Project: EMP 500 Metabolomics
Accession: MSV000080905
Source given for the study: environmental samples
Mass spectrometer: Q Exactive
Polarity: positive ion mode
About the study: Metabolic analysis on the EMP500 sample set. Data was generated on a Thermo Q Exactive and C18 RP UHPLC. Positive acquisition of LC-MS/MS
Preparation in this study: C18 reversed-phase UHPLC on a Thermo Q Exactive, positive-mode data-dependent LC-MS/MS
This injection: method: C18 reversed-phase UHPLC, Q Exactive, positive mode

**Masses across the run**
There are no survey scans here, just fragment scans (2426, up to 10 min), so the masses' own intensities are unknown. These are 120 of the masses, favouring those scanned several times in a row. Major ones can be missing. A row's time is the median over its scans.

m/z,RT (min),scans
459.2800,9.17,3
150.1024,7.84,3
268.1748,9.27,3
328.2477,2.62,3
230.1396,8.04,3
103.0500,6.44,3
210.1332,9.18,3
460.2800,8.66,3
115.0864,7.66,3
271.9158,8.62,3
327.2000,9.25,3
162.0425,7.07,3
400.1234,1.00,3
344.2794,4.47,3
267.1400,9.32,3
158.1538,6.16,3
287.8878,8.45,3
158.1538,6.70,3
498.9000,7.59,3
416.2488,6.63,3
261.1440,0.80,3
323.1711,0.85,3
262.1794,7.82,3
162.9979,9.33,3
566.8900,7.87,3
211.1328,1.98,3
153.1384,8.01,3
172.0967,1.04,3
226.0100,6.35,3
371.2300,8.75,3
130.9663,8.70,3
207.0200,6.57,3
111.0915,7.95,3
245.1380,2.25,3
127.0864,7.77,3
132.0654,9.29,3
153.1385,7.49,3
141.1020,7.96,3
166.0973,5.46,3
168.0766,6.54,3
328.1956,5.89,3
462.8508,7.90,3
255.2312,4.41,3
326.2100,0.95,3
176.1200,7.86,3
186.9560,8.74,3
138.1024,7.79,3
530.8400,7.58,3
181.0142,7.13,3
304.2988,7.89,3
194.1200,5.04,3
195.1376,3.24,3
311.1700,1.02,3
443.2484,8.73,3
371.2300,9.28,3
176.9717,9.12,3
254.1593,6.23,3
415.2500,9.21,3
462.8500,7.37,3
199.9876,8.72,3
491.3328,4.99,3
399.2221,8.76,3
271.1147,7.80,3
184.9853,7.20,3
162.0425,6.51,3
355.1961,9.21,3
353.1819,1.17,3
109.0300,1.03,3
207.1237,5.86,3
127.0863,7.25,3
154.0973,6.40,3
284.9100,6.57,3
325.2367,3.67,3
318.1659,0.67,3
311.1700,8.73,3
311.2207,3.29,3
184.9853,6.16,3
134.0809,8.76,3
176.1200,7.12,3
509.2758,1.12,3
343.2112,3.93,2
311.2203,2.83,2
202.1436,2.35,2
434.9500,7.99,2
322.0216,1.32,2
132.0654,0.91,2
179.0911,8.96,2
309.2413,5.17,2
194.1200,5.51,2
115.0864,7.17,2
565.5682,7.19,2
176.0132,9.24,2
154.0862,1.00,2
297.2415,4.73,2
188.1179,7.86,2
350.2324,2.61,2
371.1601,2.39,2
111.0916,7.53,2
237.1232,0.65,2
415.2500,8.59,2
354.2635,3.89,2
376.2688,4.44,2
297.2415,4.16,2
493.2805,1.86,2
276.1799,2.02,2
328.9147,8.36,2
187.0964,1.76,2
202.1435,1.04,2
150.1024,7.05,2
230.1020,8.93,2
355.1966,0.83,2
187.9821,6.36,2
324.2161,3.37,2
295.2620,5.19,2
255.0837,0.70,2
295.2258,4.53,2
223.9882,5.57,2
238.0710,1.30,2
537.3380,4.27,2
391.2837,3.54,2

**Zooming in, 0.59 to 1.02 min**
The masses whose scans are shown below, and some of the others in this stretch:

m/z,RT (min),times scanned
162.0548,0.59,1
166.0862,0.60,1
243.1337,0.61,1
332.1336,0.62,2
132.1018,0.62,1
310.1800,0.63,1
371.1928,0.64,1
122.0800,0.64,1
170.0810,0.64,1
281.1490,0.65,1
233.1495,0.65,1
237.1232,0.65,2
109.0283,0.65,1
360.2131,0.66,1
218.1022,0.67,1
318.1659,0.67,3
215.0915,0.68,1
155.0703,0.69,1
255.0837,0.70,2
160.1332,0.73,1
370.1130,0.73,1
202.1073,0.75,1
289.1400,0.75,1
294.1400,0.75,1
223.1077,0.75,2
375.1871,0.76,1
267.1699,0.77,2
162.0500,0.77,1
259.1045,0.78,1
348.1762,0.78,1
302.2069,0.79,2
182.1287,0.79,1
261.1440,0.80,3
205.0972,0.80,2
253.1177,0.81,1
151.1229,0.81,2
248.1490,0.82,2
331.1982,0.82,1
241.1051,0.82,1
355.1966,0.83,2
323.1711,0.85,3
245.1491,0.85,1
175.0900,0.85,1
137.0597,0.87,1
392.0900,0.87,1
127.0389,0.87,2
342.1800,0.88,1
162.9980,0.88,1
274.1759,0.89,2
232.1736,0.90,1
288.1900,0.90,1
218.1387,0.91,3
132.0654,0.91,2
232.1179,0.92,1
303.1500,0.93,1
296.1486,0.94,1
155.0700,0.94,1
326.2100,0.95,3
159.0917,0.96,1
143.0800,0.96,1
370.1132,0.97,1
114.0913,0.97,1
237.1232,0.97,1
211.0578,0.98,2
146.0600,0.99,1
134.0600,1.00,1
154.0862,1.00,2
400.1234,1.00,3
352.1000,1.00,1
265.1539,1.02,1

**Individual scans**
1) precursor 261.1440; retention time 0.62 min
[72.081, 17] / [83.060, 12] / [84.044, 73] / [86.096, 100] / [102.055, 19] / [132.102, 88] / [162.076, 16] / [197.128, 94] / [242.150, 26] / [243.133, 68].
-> Likely formula C11H20N2O5 ([M+H]+, ion C11H21N2O5+). Likely class: Carboxylic acids and derivatives.
Candidates for C11H20N2O5 [M+H]+, with the chance of each:
- glutamylisoleucine, CCC(C)C(NC(=O)C(N)CCC(=O)O)C(=O)O 0.43
- Glu-Leu, CC(C)CC(NC(=O)C(N)CCC(=O)O)C(=O)O 0.03
- gamma-Glu-Ile, CCC(C)C(NC(=O)CCC(N)C(=O)O)C(=O)O 0.03
- something else 0.51
Peak assignments:
- m/z 243.133 C11H19N2O4+ (H2O lost)
- m/z 197.128 C10H17N2O2+ (CH2O2 + H2O lost)
- m/z 162.076 C6H12NO4+ (C5H9NO lost)
- m/z 132.102 C6H14NO2+
- m/z 102.055 C4H8NO2+
- m/z 86.096 C5H12N+
- m/z 84.044 C4H6NO+
- m/z 83.060 C4H7N2+
- m/z 72.081 C4H10N+

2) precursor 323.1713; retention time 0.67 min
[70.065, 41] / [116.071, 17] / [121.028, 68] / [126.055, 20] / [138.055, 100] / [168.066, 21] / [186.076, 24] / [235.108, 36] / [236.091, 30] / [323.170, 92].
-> Tentative composition C15H23N4O4+.
Peak assignments:
- m/z 323.170 precursor
- m/z 236.091 C12H14NO4+ (C3H9N3 lost)
- m/z 235.108 C12H15N2O3+ (C3H8N2O lost)
- m/z 186.076 C8H12NO4+
- m/z 168.066 C8H10NO3+
- m/z 138.055 C7H8NO2+
- m/z 126.055 C6H8NO2+
- m/z 121.028 C7H5O2+
- m/z 116.071 C5H10NO2+
- m/z 70.065 C4H8N+

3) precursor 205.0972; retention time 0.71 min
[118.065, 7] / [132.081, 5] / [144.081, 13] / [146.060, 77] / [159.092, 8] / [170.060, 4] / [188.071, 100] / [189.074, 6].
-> [M+H]+ of Tryptophan (C11H12N2O2); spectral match. NC(Cc1c[nH]c2ccccc12)C(=O)O The spectrum does not separate it from O=C(O)CNCc1c[nH]c2ccccc12. Belongs to Indoles and derivatives.
Peak assignments:
- m/z 188.071 C11H10NO2+ (NH3 lost)
- m/z 170.060 C11H8NO+ (H2O + NH3 lost)
- m/z 159.092 C10H11N2+ (CH2O2 lost)
- m/z 146.060 C9H8NO+ (C2H5NO lost)
- m/z 144.081 C10H10N+ (CH3NO2 lost)
- m/z 132.081 C9H10N+ (C2H3NO2 lost)
- m/z 118.065 C8H8N+ (C3H5NO2 lost)

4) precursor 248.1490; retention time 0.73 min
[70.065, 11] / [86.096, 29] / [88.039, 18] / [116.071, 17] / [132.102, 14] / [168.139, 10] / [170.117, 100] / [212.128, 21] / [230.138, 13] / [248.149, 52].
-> Likely formula C11H21NO5 ([M+H]+, ion C11H22NO5+).
Peak assignments:
- m/z 248.149 precursor
- m/z 230.138 C11H20NO4+ (H2O lost)
- m/z 212.128 C11H18NO3+ (2 H2O lost)
- m/z 170.117 C9H16NO2+ (C2H6O3 lost)
- m/z 168.139 C10H18NO+ (CH4O4 lost)
- m/z 132.102 C6H14NO2+
- m/z 116.071 C5H10NO2+
- m/z 88.039 C3H6NO2+
- m/z 86.096 C5H12N+
- m/z 70.065 C4H8N+

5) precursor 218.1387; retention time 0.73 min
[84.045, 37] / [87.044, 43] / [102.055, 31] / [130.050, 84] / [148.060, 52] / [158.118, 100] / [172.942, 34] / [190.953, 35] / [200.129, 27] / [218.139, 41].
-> Composition C10H20NO4+; not identified further. Likely class: Carboxylic acids and derivatives.
Peak assignments:
- m/z 218.139 precursor
- m/z 200.129 C10H18NO3+ (H2O lost)
- m/z 158.118 C8H16NO2+ (C2H4O2 lost)
- m/z 148.060 C5H10NO4+ (C5H10 lost)
- m/z 130.050 C5H8NO3+ (C5H12O lost)
- m/z 102.055 C4H8NO2+
- m/z 87.044 C4H7O2+
- m/z 84.045 C4H6NO+

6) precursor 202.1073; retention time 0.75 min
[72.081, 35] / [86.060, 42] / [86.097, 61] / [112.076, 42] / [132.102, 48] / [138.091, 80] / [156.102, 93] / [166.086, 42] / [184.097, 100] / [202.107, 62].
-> Composition C9H16NO4+; not identified further. Likely class: Carboxylic acids and derivatives.
Peak assignments:
- m/z 202.107 precursor
- m/z 184.097 C9H14NO3+ (H2O lost)
- m/z 166.086 C9H12NO2+ (2 H2O lost)
- m/z 156.102 C8H14NO2+ (CH2O2 lost)
- m/z 138.091 C8H12NO+ (CH2O2 + H2O lost)
- m/z 132.102 C6H14NO2+ (C3H2O2 lost)
- m/z 112.076 C6H10NO+ (C3H6O3 lost)
- m/z 86.097 C5H12N+
- m/z 86.060 C4H8NO+
- m/z 72.081 C4H10N+

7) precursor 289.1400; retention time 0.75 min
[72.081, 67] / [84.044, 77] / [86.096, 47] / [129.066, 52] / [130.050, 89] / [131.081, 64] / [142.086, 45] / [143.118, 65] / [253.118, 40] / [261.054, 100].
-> Likely formula C12H20N2O6 ([M+H]+, ion C12H21N2O6+). Likely class: Carboxylic acids and derivatives.
Peak assignments:
- m/z 253.118 C12H17N2O4+ (2 H2O lost)
- m/z 143.118 C7H15N2O+
- m/z 142.086 C7H12NO2+
- m/z 131.081 C5H11N2O2+
- m/z 130.050 C5H8NO3+
- m/z 129.066 C5H9N2O2+
- m/z 86.096 C5H12N+
- m/z 84.044 C4H6NO+
- m/z 72.081 C4H10N+

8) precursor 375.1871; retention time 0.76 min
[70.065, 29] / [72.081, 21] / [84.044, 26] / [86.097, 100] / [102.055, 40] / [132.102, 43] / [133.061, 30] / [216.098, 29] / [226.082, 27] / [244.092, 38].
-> Likely formula C15H26N4O7 ([M+H]+, ion C15H27N4O7+).
Candidates for C15H26N4O7 [M+H]+, with the chance of each:
- Asn-Glu-Ile, CCC(C)C(NC(=O)C(CCC(=O)O)NC(=O)C(N)CC(N)=O)C(=O)O 0.09
- Asn-Glu-Leu, CC(C)CC(NC(=O)C(CCC(=O)O)NC(=O)C(N)CC(N)=O)C(=O)O 0.06
- something else 0.85
Peak assignments:
- m/z 244.092 C9H14N3O5+
- m/z 226.082 C9H12N3O4+
- m/z 216.098 C8H14N3O4+
- m/z 133.061 C4H9N2O3+
- m/z 132.102 C6H14NO2+
- m/z 102.055 C4H8NO2+
- m/z 86.097 C5H12N+
- m/z 84.044 C4H6NO+
- m/z 72.081 C4H10N+
- m/z 70.065 C4H8N+

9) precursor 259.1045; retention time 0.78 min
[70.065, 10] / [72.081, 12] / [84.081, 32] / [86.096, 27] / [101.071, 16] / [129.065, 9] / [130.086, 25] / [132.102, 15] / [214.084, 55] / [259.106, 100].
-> Likely formula C12H16N2O3 ([M+Na]+, ion C12H16N2NaO3+). Another ion of the same compound would help confirm this.
Peak assignments:
- m/z 259.106 precursor
- m/z 214.084 C11H13NNaO2+ (CH3NO lost)
- m/z 132.102 C6H14NO2+
- m/z 130.086 C6H12NO2+
- m/z 129.065 C5H9N2O2+
- m/z 101.071 C4H9N2O+
- m/z 86.096 C5H12N+
- m/z 84.081 C5H10N+
- m/z 72.081 C4H10N+
- m/z 70.065 C4H8N+

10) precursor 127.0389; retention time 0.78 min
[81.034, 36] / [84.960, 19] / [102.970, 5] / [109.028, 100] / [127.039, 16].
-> Composition C6H7O3+; not identified further.
Peak assignments:
- m/z 127.039 precursor
- m/z 109.028 C6H5O2+ (H2O lost)
- m/z 81.034 C5H5O+ (CH2O2 lost)

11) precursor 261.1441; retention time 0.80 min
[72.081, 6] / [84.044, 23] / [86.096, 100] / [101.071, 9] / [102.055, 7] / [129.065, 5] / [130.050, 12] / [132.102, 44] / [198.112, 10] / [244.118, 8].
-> Tentative: gamma-Glutamylleucine (C11H20N2O5, [M+H]+), CC(C)CC(NC(=O)CCC(N)C(=O)O)C(=O)O, or a close isomer. Belongs to Carboxylic acids and derivatives.
Peak assignments:
- m/z 244.118 C11H18NO5+ (NH3 lost)
- m/z 198.112 C10H16NO3+ (CH5NO2 lost)
- m/z 132.102 C6H14NO2+
- m/z 130.050 C5H8NO3+
- m/z 102.055 C4H8NO2+
- m/z 86.096 C5H12N+
- m/z 84.044 C4H6NO+

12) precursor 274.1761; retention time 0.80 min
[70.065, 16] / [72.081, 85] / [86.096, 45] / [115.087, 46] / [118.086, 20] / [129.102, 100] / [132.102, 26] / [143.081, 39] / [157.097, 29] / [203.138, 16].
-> Likely formula C12H23N3O4 ([M+H]+, ion C12H24N3O4+).
Candidates for C12H23N3O4 [M+H]+, with the chance of each:
- Gly-Val-Val, CC(C)C(NC(=O)C(NC(=O)CN)C(C)C)C(=O)O 0.06
- Ala-Ala-Ile, CCC(C)C(NC(=O)C(C)NC(=O)C(C)N)C(=O)O 0.04
- something else 0.90
Peak assignments:
- m/z 203.138 C9H19N2O3+ (C3H5NO lost)
- m/z 157.097 C7H13N2O2+
- m/z 143.081 C6H11N2O2+
- m/z 132.102 C6H14NO2+
- m/z 129.102 C6H13N2O+
- m/z 118.086 C5H12NO2+
- m/z 115.087 C5H11N2O+
- m/z 86.096 C5H12N+
- m/z 72.081 C4H10N+
- m/z 70.065 C4H8N+

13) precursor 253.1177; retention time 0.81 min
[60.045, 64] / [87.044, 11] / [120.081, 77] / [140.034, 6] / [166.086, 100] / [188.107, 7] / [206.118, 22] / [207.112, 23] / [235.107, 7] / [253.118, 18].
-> C12H16N2O4, [M+H]+: Ser-phe or an isomer (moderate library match). NC(CO)C(=O)NC(Cc1ccccc1)C(=O)O. Compound class: Organic acids and derivatives > Carboxylic acids and derivatives.
Peak assignments:
- m/z 253.118 precursor
- m/z 235.107 C12H15N2O3+ (H2O lost)
- m/z 207.112 C11H15N2O2+ (CH2O2 lost)
- m/z 166.086 C9H12NO2+ (C3H5NO2 lost)
- m/z 120.081 C8H10N+
- m/z 60.045 C2H6NO+

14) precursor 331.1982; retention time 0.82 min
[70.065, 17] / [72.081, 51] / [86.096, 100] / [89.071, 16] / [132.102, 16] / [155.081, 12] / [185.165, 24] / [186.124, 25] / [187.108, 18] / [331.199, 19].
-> Likely formula C14H26N4O5 ([M+H]+, ion C14H27N4O5+).
Candidates for C14H26N4O5 [M+H]+, with the chance of each:
- Gln-Ala-Ile, CCC(C)C(NC(=O)C(C)NC(=O)C(N)CCC(N)=O)C(=O)O 0.06
- Gln-Ala-Leu, CC(C)CC(NC(=O)C(C)NC(=O)C(N)CCC(N)=O)C(=O)O 0.05
- something else 0.89
Peak assignments:
- m/z 331.199 precursor
- m/z 187.108 C8H15N2O3+
- m/z 186.124 C8H16N3O2+
- m/z 185.165 C10H21N2O+
- m/z 155.081 C7H11N2O2+
- m/z 132.102 C6H14NO2+
- m/z 89.071 C3H9N2O+
- m/z 86.096 C5H12N+
- m/z 72.081 C4H10N+
- m/z 70.065 C4H8N+

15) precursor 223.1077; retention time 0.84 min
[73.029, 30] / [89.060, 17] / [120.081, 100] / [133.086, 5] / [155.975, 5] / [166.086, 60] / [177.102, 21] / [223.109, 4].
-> Tentative: Glycyl-L-phenylalanine (C11H14N2O3, [M+H]+), NCC(=O)NC(Cc1ccccc1)C(=O)O, or a close isomer. (Organic acids and derivatives / Carboxylic acids and derivatives).
Peak assignments:
- m/z 223.109 precursor
- m/z 177.102 C10H13N2O+ (CH2O2 lost)
- m/z 166.086 C9H12NO2+ (C2H3NO lost)
- m/z 120.081 C8H10N+

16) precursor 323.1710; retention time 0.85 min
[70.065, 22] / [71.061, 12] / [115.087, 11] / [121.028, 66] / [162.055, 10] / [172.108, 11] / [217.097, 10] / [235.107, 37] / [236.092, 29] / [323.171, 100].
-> Likely formula C15H22N4O4 ([M+H]+, ion C15H23N4O4+).
Peak assignments:
- m/z 323.171 precursor
- m/z 236.092 C12H14NO4+ (C3H9N3 lost)
- m/z 235.107 C12H15N2O3+ (C3H8N2O lost)
- m/z 217.097 C12H13N2O2+
- m/z 172.108 C7H14N3O2+
- m/z 162.055 C9H8NO2+
- m/z 121.028 C7H5O2+
- m/z 115.087 C5H11N2O+
- m/z 71.061 C3H7N2+
- m/z 70.065 C4H8N+

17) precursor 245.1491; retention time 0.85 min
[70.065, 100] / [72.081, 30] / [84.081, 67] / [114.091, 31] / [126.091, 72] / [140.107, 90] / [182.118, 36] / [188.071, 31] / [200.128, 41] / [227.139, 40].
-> Likely formula C11H20N2O4 ([M+H]+, ion C11H21N2O4+).
Candidates for C11H20N2O4 [M+H]+, with the chance of each:
- CCCC(=O)NCCCC(NC(C)=O)C(=O)O 0.23
- CCCC(=O)NC(CCCNC(C)=O)C(=O)O (in silico) 0.06
- 2-acetamido-6-(propanoylamino)hexanoic acid, CCC(=O)NCCCCC(NC(C)=O)C(=O)O (in silico) 0.03
- something else 0.68
Peak assignments:
- m/z 227.139 C11H19N2O3+ (H2O lost)
- m/z 200.128 C10H18NO3+ (CH3NO lost)
- m/z 182.118 C10H16NO2+ (CH5NO2 lost)
- m/z 140.107 C8H14NO+
- m/z 126.091 C7H12NO+
- m/z 114.091 C6H12NO+
- m/z 84.081 C5H10N+
- m/z 72.081 C4H10N+
- m/z 70.065 C4H8N+

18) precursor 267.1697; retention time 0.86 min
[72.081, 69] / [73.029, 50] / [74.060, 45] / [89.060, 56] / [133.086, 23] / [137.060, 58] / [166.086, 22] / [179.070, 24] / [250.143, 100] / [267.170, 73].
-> Composition C14H23N2O3+; not identified further.
Peak assignments:
- m/z 267.170 precursor
- m/z 250.143 C14H20NO3+ (NH3 lost)
- m/z 179.070 C10H11O3+ (C4H12N2 lost)
- m/z 166.086 C9H12NO2+
- m/z 137.060 C8H9O2+
- m/z 74.060 C3H8NO+
- m/z 73.029 C3H5O2+
- m/z 72.081 C4H10N+

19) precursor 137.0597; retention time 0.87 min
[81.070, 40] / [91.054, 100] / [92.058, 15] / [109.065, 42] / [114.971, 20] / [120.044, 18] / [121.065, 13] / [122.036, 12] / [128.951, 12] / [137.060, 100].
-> Composition C8H9O2+; not identified further.
Peak assignments:
- m/z 137.060 precursor
- m/z 122.036 C7H6O2+•
- m/z 109.065 C7H9O+ (CO lost)
- m/z 91.054 C7H7+ (CH2O2 lost)
- m/z 81.070 C6H9+ (C2O2 lost)

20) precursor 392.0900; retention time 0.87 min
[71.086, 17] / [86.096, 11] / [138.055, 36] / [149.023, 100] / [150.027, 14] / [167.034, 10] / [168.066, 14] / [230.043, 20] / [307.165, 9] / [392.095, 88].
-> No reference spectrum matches. Formula: undetermined. Small ions: 86.096 C5H12N+, 71.086 C5H11+.

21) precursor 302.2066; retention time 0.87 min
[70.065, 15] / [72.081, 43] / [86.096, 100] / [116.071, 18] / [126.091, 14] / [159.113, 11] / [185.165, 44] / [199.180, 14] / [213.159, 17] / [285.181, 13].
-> Likely formula C14H27N3O4 ([M+H]+, ion C14H28N3O4+).
Candidates for C14H27N3O4 [M+H]+, with the chance of each:
- Ile-Val-Ala, CCC(C)C(N)C(=O)NC(C(=O)NC(C)C(=O)O)C(C)C 0.23
- Val-Ile-Ala, CCC(C)C(NC(=O)C(N)C(C)C)C(=O)NC(C)C(=O)O 0.04
- Leu-Val-Ala, CC(C)CC(N)C(=O)NC(C(=O)NC(C)C(=O)O)C(C)C 0.03
- something else 0.70
Peak assignments:
- m/z 285.181 C14H25N2O4+ (NH3 lost)
- m/z 213.159 C11H21N2O2+ (C3H7NO2 lost)
- m/z 199.180 C11H23N2O+
- m/z 185.165 C10H21N2O+
- m/z 159.113 C7H15N2O2+
- m/z 126.091 C7H12NO+
- m/z 116.071 C5H10NO2+
- m/z 86.096 C5H12N+
- m/z 72.081 C4H10N+
- m/z 70.065 C4H8N+

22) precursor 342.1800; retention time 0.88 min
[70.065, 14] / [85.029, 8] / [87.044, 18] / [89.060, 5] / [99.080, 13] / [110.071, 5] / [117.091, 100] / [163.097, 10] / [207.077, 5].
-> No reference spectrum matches. Tentative formulas, best first: C19H24N3O3+ 0.47. Small ions: 89.060 C4H9O2+, 87.044 C4H7O2+, 85.029 C4H5O2+, 70.065 C4H8N+.

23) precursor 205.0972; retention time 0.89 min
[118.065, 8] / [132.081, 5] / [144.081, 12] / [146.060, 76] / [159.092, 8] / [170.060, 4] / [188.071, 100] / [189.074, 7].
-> Putatively Tryptophan (C11H12N2O2, [M+H]+): NC(Cc1c[nH]c2ccccc12)C(=O)O Alternative with the same formula: O=C(O)CNCc1c[nH]c2ccccc12. (Organoheterocyclic compounds / Indoles and derivatives).
Peak assignments:
- m/z 188.071 C11H10NO2+ (NH3 lost)
- m/z 170.060 C11H8NO+ (H2O + NH3 lost)
- m/z 159.092 C10H11N2+ (CH2O2 lost)
- m/z 146.060 C9H8NO+ (C2H5NO lost)
- m/z 144.081 C10H10N+ (CH3NO2 lost)
- m/z 132.081 C9H10N+ (C2H3NO2 lost)
- m/z 118.065 C8H8N+ (C3H5NO2 lost)

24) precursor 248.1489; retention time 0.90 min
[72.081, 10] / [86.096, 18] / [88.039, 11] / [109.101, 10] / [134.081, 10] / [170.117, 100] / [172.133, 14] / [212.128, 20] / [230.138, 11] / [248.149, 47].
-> Likely formula C11H21NO5 ([M+H]+, ion C11H22NO5+). Likely class: Carboxylic acids and derivatives.
Peak assignments:
- m/z 248.149 precursor
- m/z 230.138 C11H20NO4+ (H2O lost)
- m/z 212.128 C11H18NO3+ (2 H2O lost)
- m/z 172.133 C9H18NO2+ (C2H4O3 lost)
- m/z 170.117 C9H16NO2+ (C2H6O3 lost)
- m/z 134.081 C5H12NO3+
- m/z 109.101 C8H13+
- m/z 88.039 C3H6NO2+
- m/z 86.096 C5H12N+
- m/z 72.081 C4H10N+

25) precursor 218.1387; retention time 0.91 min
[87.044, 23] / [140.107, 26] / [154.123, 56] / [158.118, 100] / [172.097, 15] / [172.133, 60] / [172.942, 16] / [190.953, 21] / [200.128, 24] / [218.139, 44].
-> Composition C10H20NO4+; not identified further. Likely class: Carboxylic acids and derivatives.
Peak assignments:
- m/z 218.139 precursor
- m/z 200.128 C10H18NO3+ (H2O lost)
- m/z 172.133 C9H18NO2+ (CH2O2 lost)
- m/z 172.097 C8H14NO3+ (C2H6O lost)
- m/z 158.118 C8H16NO2+ (C2H4O2 lost)
- m/z 154.123 C9H16NO+ (CH2O2 + H2O lost)
- m/z 140.107 C8H14NO+ (C2H6O3 lost)
- m/z 87.044 C4H7O2+

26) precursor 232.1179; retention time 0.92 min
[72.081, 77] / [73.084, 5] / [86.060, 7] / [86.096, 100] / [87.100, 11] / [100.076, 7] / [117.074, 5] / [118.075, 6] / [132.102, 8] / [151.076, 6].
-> Likely formula C10H17NO5 ([M+H]+, ion C10H18NO5+). Likely class: Carboxylic acids and derivatives.
Peak assignments:
- m/z 151.076 C9H11O2+
- m/z 132.102 C6H14NO2+
- m/z 100.076 C5H10NO+
- m/z 86.096 C5H12N+
- m/z 86.060 C4H8NO+
- m/z 72.081 C4H10N+

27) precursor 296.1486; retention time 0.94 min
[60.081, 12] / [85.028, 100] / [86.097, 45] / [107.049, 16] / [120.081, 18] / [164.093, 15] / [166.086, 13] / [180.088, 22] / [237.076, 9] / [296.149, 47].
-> Composition C15H22NO5+; not identified further.
Candidates for C15H21NO5 [M+H]+, with the chance of each:
- 4-hydroxyphenylacetoylcarnitine, C[N+](C)(C)CC(CC(=O)[O-])OC(=O)Cc1ccc(O)cc1 0.23
- C[N+](C)(C)CC(CC(=O)[O-])OC(=O)Cc1cccc(O)c1 (in silico) 0.03
- something else 0.74
Peak assignments:
- m/z 296.149 precursor
- m/z 237.076 C12H13O5+ (C3H9N lost)
- m/z 166.086 C9H12NO2+
- m/z 120.081 C8H10N+
- m/z 107.049 C7H7O+
- m/z 86.097 C5H12N+
- m/z 85.028 C4H5O2+
- m/z 60.081 C3H10N+

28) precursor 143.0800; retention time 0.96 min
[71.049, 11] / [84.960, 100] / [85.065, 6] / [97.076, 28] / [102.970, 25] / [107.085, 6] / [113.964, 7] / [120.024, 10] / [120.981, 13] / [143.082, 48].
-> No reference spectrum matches. Formula: undetermined. Small ions: 97.076 C5H9N2+, 71.049 C4H7O+.

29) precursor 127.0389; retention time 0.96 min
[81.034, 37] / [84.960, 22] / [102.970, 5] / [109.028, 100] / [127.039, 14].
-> Composition C6H7O3+; not identified further.
Peak assignments:
- m/z 127.039 precursor
- m/z 109.028 C6H5O2+ (H2O lost)
- m/z 81.034 C5H5O+ (CH2O2 lost)

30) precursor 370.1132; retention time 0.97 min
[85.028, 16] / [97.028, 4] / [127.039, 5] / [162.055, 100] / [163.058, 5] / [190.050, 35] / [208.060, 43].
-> Likely formula C16H19NO9 ([M+H]+, ion C16H20NO9+). Likely class: Indoles and derivatives.
Candidates for C16H19NO9 [M+H]+, with the chance of each:
- 7-hydroxy-2-oxindole-3-acetic acid beta-glucoside, O=C(O)CC1C(=O)Nc2c(OC3OC(CO)C(O)C(O)C3O)cccc21 0.15
- something else 0.85
Peak assignments:
- m/z 208.060 C10H10NO4+
- m/z 190.050 C10H8NO3+
- m/z 162.055 C9H8NO2+
- m/z 127.039 C6H7O3+
- m/z 97.028 C5H5O2+
- m/z 85.028 C4H5O2+

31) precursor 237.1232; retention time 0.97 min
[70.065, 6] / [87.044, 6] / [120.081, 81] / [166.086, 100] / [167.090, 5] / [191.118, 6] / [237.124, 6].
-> Likely formula C12H16N2O3 ([M+H]+, ion C12H17N2O3+). Likely class: Carboxylic acids and derivatives.
Candidates for C12H16N2O3 [M+H]+, with the chance of each:
- Ala-phe, CC(N)C(=O)NC(Cc1ccccc1)C(=O)O 0.30
- something else 0.70
Peak assignments:
- m/z 237.124 precursor
- m/z 191.118 C11H15N2O+ (CH2O2 lost)
- m/z 166.086 C9H12NO2+ (C3H5NO lost)
- m/z 120.081 C8H10N+
- m/z 87.044 C4H7O2+
- m/z 70.065 C4H8N+

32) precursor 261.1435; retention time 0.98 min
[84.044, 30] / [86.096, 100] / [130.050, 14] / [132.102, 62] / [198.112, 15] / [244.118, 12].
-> Neutral formula C11H20N2O5 ([M+H]+); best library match gamma-Glutamylleucine, SMILES CC(C)CC(NC(=O)CCC(N)C(=O)O)C(=O)O. No standard was run, so an isomer is possible. Belongs to Organic acids and derivatives / Carboxylic acids and derivatives.
Peak assignments:
- m/z 244.118 C11H18NO5+ (NH3 lost)
- m/z 198.112 C10H16NO3+ (CH5NO2 lost)
- m/z 132.102 C6H14NO2+
- m/z 130.050 C5H8NO3+
- m/z 86.096 C5H12N+
- m/z 84.044 C4H6NO+

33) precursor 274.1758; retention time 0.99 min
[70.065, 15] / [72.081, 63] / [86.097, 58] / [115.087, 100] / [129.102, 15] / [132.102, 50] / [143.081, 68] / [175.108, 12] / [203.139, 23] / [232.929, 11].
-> Likely formula C12H23N3O4 ([M+H]+, ion C12H24N3O4+).
Peak assignments:
- m/z 203.139 C9H19N2O3+ (C3H5NO lost)
- m/z 175.108 C7H15N2O3+ (C5H9NO lost)
- m/z 143.081 C6H11N2O2+
- m/z 132.102 C6H14NO2+
- m/z 129.102 C6H13N2O+
- m/z 115.087 C5H11N2O+
- m/z 86.097 C5H12N+
- m/z 72.081 C4H10N+
- m/z 70.065 C4H8N+

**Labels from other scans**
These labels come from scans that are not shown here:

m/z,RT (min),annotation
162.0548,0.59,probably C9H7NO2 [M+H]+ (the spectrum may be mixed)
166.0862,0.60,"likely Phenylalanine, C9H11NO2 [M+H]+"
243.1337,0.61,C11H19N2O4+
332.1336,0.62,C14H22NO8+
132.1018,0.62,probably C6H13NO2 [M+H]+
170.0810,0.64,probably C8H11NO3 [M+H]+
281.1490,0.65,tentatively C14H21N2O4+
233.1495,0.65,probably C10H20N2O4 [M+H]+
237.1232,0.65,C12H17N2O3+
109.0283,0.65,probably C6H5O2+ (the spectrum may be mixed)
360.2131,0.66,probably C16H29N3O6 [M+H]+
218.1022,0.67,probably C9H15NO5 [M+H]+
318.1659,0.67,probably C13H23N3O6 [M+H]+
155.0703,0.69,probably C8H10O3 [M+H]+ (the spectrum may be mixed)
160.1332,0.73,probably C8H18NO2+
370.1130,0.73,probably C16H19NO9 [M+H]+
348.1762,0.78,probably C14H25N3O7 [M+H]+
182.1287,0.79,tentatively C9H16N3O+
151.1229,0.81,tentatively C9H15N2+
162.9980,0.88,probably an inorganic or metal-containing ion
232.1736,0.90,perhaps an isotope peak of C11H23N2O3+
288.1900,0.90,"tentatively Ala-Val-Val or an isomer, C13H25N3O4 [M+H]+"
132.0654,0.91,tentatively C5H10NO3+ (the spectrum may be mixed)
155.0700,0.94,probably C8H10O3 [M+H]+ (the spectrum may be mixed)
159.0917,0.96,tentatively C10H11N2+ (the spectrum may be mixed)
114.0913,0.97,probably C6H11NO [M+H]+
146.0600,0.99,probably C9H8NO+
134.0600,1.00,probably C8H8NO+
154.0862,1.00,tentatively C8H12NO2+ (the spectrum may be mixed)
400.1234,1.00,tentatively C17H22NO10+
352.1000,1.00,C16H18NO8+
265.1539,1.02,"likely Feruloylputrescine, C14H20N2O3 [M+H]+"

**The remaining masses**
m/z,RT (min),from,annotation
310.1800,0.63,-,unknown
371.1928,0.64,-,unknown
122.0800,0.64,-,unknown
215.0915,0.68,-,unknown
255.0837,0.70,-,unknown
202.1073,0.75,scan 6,C9H16NO4+
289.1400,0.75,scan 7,probably C12H20N2O6 [M+H]+
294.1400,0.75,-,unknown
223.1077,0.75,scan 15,"tentatively Glycyl-L-phenylalanine or an isomer, C11H14N2O3 [M+H]+"
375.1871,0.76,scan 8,probably C15H26N4O7 [M+H]+
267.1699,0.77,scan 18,C14H23N2O3+
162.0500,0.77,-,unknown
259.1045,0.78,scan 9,probably C12H16N2O3 [M+Na]+
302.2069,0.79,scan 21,probably C14H27N3O4 [M+H]+
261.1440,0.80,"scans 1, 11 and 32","putatively gamma-Glutamylleucine or an isomer, C11H20N2O5 [M+H]+"
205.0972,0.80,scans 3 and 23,"putatively Tryptophan or an isomer, C11H12N2O2 [M+H]+"
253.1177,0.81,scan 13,"tentatively Ser-phe or an isomer, C12H16N2O4 [M+H]+"
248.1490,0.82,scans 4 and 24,probably C11H21NO5 [M+H]+
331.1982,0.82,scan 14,probably C14H26N4O5 [M+H]+
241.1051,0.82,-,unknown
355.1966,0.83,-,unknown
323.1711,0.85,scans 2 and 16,probably C15H22N4O4 [M+H]+
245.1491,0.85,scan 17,probably C11H20N2O4 [M+H]+
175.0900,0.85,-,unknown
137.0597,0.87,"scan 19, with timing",probably [M+H-H2O]+ of the molecule that gives 155.0700 (C8H10O3)
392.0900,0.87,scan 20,unknown
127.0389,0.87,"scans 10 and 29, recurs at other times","C6H7O3+ (perhaps background, or a peak's tail)"
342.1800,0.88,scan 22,unknown
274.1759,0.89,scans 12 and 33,probably C12H23N3O4 [M+H]+
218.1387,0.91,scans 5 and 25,C10H20NO4+
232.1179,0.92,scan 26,probably C10H17NO5 [M+H]+
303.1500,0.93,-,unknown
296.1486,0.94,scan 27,C15H22NO5+
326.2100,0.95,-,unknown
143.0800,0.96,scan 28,unknown
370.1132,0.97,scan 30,probably C16H19NO9 [M+H]+
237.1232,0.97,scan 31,probably C12H16N2O3 [M+H]+
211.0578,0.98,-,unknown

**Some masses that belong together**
- At 0.94 min, 2 masses probably come from one molecule, C8H10O3: 155.0700 [M+H]+ and 137.0597 [M+H-H2O]+.